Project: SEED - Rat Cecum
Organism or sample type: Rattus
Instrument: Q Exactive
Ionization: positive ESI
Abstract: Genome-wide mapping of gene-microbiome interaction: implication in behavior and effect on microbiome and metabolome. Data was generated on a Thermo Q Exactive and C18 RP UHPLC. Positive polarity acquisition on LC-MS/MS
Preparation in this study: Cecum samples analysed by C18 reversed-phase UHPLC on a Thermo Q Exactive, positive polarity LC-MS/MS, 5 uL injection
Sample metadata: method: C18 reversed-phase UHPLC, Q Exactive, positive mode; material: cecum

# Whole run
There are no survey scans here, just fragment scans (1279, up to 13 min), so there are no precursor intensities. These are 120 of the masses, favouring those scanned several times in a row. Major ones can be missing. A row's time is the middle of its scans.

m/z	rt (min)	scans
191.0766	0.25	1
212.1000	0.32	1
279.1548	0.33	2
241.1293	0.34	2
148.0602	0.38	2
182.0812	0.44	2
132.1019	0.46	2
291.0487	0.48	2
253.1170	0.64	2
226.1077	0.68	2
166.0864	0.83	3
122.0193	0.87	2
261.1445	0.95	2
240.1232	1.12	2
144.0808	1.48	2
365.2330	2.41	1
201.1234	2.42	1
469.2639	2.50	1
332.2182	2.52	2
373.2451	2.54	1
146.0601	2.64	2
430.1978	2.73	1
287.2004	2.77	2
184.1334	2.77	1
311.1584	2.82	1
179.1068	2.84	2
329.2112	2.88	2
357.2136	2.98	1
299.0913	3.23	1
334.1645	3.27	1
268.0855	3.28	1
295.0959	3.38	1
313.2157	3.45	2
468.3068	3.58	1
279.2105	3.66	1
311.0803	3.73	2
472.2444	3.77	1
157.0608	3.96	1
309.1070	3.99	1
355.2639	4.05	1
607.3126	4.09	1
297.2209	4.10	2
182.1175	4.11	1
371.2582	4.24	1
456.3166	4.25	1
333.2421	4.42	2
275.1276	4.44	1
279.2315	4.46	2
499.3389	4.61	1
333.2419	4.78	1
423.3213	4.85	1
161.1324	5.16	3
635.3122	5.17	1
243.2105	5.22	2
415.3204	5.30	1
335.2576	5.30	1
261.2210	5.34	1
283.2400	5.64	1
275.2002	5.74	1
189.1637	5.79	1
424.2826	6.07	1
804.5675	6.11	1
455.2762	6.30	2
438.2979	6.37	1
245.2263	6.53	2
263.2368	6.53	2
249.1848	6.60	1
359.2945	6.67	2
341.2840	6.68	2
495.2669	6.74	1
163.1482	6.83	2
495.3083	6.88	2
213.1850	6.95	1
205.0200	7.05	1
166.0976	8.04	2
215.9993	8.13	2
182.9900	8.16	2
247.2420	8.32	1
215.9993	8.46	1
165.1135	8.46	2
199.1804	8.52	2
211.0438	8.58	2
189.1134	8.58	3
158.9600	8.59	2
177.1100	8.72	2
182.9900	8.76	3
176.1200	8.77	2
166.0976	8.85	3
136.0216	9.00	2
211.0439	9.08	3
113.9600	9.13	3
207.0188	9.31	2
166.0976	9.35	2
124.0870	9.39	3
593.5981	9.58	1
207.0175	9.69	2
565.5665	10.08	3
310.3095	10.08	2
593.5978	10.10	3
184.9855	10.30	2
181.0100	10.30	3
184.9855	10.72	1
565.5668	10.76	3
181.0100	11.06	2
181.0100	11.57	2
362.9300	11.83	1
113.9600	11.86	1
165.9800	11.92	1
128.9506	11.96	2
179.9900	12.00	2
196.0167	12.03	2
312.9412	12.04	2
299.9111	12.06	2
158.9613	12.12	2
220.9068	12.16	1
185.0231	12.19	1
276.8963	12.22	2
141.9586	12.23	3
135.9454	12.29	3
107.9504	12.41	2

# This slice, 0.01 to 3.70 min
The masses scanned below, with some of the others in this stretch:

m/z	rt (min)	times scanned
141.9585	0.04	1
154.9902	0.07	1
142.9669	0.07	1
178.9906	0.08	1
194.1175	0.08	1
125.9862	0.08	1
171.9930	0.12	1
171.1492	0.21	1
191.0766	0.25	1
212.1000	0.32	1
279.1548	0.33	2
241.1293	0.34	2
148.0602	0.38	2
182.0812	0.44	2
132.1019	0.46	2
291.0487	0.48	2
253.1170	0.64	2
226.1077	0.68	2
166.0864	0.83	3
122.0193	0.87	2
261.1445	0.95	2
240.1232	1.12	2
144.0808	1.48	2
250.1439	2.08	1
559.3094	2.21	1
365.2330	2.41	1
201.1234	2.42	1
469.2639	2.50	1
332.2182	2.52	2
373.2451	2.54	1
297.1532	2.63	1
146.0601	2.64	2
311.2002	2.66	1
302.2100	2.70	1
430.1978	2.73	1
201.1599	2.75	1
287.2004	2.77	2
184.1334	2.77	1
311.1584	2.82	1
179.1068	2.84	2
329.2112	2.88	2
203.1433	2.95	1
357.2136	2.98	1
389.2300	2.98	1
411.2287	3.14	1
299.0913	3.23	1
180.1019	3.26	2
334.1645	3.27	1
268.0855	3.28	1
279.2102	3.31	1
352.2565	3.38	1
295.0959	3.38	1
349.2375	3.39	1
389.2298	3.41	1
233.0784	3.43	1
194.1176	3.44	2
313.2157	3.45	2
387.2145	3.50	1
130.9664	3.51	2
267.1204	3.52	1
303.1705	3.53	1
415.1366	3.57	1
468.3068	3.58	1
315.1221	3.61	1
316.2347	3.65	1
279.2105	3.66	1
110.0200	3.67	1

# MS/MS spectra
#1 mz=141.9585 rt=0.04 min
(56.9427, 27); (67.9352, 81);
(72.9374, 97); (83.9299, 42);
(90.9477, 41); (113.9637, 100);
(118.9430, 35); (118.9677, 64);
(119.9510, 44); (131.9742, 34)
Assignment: Reads as inorganic or metal-containing ion. (p = 0.80)

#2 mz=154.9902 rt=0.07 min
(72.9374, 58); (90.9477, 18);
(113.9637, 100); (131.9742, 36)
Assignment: Reads as inorganic or metal-containing ion. (p = 0.80)

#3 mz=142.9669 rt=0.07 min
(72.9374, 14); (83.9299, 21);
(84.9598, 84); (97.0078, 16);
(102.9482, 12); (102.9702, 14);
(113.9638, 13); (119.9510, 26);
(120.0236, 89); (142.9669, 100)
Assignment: Reads as inorganic or metal-containing ion. (p = 0.80)

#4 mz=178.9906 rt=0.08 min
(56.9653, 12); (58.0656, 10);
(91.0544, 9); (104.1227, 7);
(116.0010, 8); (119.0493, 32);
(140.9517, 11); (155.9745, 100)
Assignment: Reads as inorganic or metal-containing ion. (p = 0.80)

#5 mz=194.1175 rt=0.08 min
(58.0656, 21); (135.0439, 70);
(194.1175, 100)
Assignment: Tentatively (4-carboxyphenyl)methyl-trimethylazanium, C[N+](C)(C)Cc1ccc(C(=O)O)cc1 (C11H16NO2, [M]+). (p = 0.58).
Fragment ions:
  m/z 58.0656 C3H8N+
  m/z 135.0439 C8H7O2+ loss of C3H9N
  m/z 194.1175 C11H16NO2+ precursor
Ranked candidates for C11H16NO2 [M]+:
  (4-carboxyphenyl)methyl-trimethylazanium, C[N+](C)(C)Cc1ccc(C(=O)O)cc1 (58%)
  (3-carboxyphenyl)methyl-trimethylazanium, C[N+](C)(C)Cc1cccc(C(=O)O)c1 (6%)
  not listed (36%)

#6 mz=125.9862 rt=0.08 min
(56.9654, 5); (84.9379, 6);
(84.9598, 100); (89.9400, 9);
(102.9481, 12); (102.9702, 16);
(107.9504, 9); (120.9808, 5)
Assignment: Reads as inorganic or metal-containing ion. (p = 0.80)

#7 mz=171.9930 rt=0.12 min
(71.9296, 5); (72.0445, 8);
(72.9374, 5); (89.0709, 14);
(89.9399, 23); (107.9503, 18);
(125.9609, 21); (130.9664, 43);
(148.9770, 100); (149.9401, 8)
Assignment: Reads as inorganic or metal-containing ion. (p = 0.80)

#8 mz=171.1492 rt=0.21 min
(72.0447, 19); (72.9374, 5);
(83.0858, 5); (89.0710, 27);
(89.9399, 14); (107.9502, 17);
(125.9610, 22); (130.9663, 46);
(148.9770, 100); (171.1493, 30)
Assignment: Ion formula probably C9H19N2O+. Some main peaks are unassigned, so the spectrum may be mixed.

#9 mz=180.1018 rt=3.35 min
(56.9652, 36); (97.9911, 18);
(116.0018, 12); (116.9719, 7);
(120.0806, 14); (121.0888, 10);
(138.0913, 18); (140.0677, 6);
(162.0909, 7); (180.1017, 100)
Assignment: The ion is C10H14NO2+.

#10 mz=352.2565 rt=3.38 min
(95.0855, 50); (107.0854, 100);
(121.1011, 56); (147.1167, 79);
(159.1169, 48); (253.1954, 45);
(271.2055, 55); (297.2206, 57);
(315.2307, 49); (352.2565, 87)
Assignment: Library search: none. No formula scored well. By mass alone: 147.1167 C11H15+, 121.1011 C9H13+, 107.0854 C8H11+, 95.0855 C7H11+.

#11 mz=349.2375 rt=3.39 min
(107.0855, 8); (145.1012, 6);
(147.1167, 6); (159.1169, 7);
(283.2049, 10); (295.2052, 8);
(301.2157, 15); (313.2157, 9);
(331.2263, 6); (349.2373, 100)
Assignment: Tentatively Alfadolone, CC12CC(=O)C3C(CCC4CC(O)CCC43C)C1CCC2C(=O)CO (C21H32O4, [M+H]+). (p = 0.61). Likely class: Steroids and steroid derivatives.
Fragment ions:
  m/z 107.0855 C8H11+
  m/z 145.1012 C11H13+
  m/z 147.1167 C11H15+
  m/z 159.1169 C12H15+
  m/z 283.2049 C20H27O+
  m/z 295.2052 C21H27O+ loss of 3 H2O
  m/z 301.2157 C20H29O2+ loss of CH4O2
  m/z 313.2157 C21H29O2+ loss of 2 H2O
  m/z 331.2263 C21H31O3+ loss of H2O
  m/z 349.2373 C21H33O4+ precursor
Ranked candidates for C21H32O4 [M+H]+:
  Alfadolone, CC12CC(=O)C3C(CCC4CC(O)CCC43C)C1CCC2C(=O)CO (61%)
  CC(=O)C1(O)CCC2C3CCC4CC(O)CCC4(C)C3C(=O)CC21C (7%)
  CC12CCCCC1CCC1C2C2CC3(C(O)O2)C(C(=O)CO)CCC13 (5%)
  CC12CCC(O)CC1CCC1C2C(=O)CC2(C)C1CCC(=O)C2(C)O (4%)
  not listed (23%)

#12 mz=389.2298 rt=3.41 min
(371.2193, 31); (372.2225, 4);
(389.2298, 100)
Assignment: Tentatively Arbaprostil, CCCCCC(C)(O)C=CC1C(O)CC(=O)C1CC=CCCCC(=O)O (C21H34O5, [M+Na]+). (p = 0.65). Likely class: Fatty Acyls.
Fragment ions:
  m/z 371.2193 C21H32NaO4+ loss of H2O
  m/z 389.2298 C21H34NaO5+ precursor
Ranked candidates for C21H34O5 [M+Na]+:
  Arbaprostil, CCCCCC(C)(O)C=CC1C(O)CC(=O)C1CC=CCCCC(=O)O (65%)
  Prostaglandin E2 methyl ester, CCCCCC(O)C=CC1C(O)CC(=O)C1CC=CCCCC(=O)OC (4%)
  CCCCCC(O)C=CC1C(CCCCCCC(=O)O)=C(C=O)CC1O (3%)
  not listed (28%)

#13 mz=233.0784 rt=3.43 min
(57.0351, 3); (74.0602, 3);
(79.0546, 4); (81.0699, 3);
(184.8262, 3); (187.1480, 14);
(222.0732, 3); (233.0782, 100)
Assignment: Ion formula probably C11H14NaO4+.

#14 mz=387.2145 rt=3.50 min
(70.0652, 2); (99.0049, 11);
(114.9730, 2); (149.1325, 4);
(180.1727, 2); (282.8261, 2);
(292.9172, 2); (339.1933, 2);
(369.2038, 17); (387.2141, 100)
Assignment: The ion is C21H32NaO5+. This scan alone may not settle the call. (p = 0.91).
Fragment ions:
  m/z 99.0049 C2H4NaO3+
  m/z 149.1325 C11H17+
  m/z 339.1933 C20H28NaO3+ loss of CH4O2
  m/z 369.2038 C21H30NaO4+ loss of H2O
  m/z 387.2141 C21H32NaO5+ precursor

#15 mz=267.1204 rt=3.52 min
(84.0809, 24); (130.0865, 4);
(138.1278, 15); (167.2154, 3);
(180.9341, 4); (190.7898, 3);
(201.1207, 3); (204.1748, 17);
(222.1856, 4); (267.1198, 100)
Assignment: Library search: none. No formula scored well. By mass alone: 130.0865 C6H12NO2+, 84.0809 C5H10N+. Commonly read as 84.0809 (lysine or pipecolate immonium), though other structures fit.

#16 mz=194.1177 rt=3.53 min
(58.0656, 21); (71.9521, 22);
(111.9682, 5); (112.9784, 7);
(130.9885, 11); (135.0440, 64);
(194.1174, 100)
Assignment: C11H16NO2+; most likely C11H16NO2 as [M]+. No structure assigned. (p = 0.81).
Fragment ions:
  m/z 58.0656 C3H8N+
  m/z 135.0440 C8H7O2+ loss of C3H9N
  m/z 194.1174 C11H16NO2+ precursor
Ranked candidates for C11H16NO2 [M]+:
  (4-carboxyphenyl)methyl-trimethylazanium, C[N+](C)(C)Cc1ccc(C(=O)O)cc1 (48%)
  (3-carboxyphenyl)methyl-trimethylazanium, C[N+](C)(C)Cc1cccc(C(=O)O)c1 (3%)
  not listed (49%)

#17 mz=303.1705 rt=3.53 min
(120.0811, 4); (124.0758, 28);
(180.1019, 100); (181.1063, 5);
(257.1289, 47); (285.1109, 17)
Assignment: The ion is C17H23N2O3+. This scan alone may not settle the call. (p = 0.94).
Fragment ions:
  m/z 120.0811 C8H10N+
  m/z 124.0758 C7H10NO+
  m/z 180.1019 C10H14NO2+
  m/z 257.1289 C15H17N2O2+ loss of C2H6O

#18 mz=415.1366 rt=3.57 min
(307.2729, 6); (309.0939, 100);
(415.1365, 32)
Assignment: The ion is C20H24NaO8+. This scan alone may not settle the call. (p = 0.91).
Fragment ions:
  m/z 309.0939 C13H18NaO7+
  m/z 415.1365 C20H24NaO8+ precursor

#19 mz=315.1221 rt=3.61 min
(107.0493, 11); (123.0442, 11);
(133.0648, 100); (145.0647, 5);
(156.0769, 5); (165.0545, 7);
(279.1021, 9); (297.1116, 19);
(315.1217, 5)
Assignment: C18H19O5+; most likely C18H18O5 as [M+H]+. No structure assigned. (p = 0.98). Likely class: Furanoid lignans.
Fragment ions:
  m/z 107.0493 C7H7O+
  m/z 123.0442 C7H7O2+
  m/z 133.0648 C9H9O+
  m/z 145.0647 C10H9O+
  m/z 165.0545 C9H9O3+
  m/z 279.1021 C18H15O3+ loss of 2 H2O
  m/z 297.1116 C18H17O4+ loss of H2O
  m/z 315.1217 C18H19O5+ precursor
Ranked candidates for C18H18O5 [M+H]+:
  5-Hydroxyenterolactone, O=C1OCC(Cc2cccc(O)c2)C1Cc1cc(O)cc(O)c1 (26%)
  4'-Hydroxyenterolactone, O=C1OCC(Cc2ccc(O)c(O)c2)C1Cc1cccc(O)c1 (10%)
  4-Hydroxyenterolactone, O=C1OCC(Cc2cccc(O)c2)C1Cc1ccc(O)c(O)c1 (8%)
  6'-Hydroxyenterolactone, O=C1OCC(Cc2cc(O)ccc2O)C1Cc1cccc(O)c1 (4%)
  6-Hydroxyenterolactone, O=C1OCC(Cc2cccc(O)c2)C1Cc1cc(O)ccc1O (4%)
  not listed (48%)

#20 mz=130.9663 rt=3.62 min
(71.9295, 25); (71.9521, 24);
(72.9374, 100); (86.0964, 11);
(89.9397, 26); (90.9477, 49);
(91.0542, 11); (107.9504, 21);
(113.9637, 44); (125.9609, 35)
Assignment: Reads as inorganic or metal-containing ion. (p = 0.80)

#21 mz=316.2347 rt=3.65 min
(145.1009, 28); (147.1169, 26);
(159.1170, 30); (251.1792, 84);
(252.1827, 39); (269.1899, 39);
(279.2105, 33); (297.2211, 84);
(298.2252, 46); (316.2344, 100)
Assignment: Ion formula probably C21H31O2+. What was isolated is the M+1 isotope of that ion. (p = 0.89)

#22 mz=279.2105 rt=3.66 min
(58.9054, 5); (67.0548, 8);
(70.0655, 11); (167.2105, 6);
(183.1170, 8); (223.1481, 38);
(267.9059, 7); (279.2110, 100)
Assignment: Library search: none. No formula scored well. Precursor loses C4H8 to 223.1481. By mass alone: 70.0655 C4H8N+, 67.0548 C5H7+. Commonly read as 70.0655 (proline immonium), though other structures fit.

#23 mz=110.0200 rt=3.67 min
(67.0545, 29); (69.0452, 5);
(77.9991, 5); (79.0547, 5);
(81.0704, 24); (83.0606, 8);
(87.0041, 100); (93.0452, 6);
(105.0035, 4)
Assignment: Reads as inorganic or metal-containing ion. This scan alone may not settle the call. (p = 0.90)

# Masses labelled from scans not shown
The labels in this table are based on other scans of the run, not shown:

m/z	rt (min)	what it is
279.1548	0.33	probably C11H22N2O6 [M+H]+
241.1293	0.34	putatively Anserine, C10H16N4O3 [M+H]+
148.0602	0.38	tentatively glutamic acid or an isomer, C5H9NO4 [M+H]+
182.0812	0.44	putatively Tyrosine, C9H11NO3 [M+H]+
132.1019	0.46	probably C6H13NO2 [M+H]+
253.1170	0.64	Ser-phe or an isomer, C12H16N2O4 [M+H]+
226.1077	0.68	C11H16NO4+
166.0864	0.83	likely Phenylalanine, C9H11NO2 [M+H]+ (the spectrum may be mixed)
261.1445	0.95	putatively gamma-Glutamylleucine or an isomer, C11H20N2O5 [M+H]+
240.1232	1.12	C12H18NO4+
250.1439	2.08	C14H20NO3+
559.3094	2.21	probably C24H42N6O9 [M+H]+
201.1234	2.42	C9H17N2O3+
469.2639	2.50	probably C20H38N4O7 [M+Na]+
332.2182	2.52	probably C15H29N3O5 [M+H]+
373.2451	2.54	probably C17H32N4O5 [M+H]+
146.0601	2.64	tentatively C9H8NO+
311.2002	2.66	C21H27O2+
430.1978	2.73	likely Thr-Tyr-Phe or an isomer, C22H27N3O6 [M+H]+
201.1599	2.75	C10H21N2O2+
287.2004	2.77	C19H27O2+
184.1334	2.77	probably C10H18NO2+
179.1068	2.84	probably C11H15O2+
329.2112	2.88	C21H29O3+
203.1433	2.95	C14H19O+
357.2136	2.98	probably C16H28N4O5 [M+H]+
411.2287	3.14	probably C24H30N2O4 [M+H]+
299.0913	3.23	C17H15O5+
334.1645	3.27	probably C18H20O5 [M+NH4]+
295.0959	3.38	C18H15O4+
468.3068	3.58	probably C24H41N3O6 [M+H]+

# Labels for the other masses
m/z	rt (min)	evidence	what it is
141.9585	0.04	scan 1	probably an inorganic or metal-containing ion
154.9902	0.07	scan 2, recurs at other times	probably an inorganic or metal-containing ion (perhaps background, or a peak's tail)
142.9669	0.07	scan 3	probably an inorganic or metal-containing ion
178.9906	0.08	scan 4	probably an inorganic or metal-containing ion
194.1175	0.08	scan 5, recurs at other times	tentatively (4-carboxyphenyl)methyl-trimethylazanium, C11H16NO2 [M]+, usually a lab contaminant (perhaps background, or a peak's tail)
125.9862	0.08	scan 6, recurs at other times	probably an inorganic or metal-containing ion (perhaps background, or a peak's tail)
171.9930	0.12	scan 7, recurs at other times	probably an inorganic or metal-containing ion (perhaps background, or a peak's tail)
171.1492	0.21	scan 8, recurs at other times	tentatively C9H19N2O+ (the spectrum may be mixed) (perhaps background, or a peak's tail)
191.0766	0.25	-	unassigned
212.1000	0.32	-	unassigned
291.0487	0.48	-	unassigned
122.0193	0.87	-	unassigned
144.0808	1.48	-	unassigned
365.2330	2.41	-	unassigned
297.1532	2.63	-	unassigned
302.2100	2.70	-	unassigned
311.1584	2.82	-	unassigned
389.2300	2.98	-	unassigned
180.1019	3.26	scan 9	probably C10H14NO2+
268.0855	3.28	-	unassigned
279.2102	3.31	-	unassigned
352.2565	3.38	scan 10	unassigned
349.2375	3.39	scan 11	tentatively Alfadolone, C21H32O4 [M+H]+
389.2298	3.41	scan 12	tentatively Arbaprostil, C21H34O5 [M+Na]+
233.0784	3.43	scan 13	tentatively C11H14NaO4+
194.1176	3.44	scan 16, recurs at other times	probably C11H16NO2 [M]+ (perhaps background, or a peak's tail)
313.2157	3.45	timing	probably [M+H-2H2O]+ of the molecule that gives 349.2375 (tentatively Alfadolone)
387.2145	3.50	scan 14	probably C21H32NaO5+
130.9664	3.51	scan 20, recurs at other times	probably an inorganic or metal-containing ion (perhaps background, or a peak's tail)
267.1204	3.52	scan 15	unassigned
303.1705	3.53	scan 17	probably C17H23N2O3+
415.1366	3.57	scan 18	probably C20H24NaO8+
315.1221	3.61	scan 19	probably C18H18O5 [M+H]+
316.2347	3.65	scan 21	perhaps an isotope peak of C21H31O2+
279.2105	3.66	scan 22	unassigned
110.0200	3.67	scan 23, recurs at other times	probably an inorganic or metal-containing ion (perhaps background, or a peak's tail)

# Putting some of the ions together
- At 3.39 min, 2 masses probably come from one molecule, tentatively Alfadolone (C21H32O4): 349.2375 [M+H]+ and 313.2157 [M+H-2H2O]+.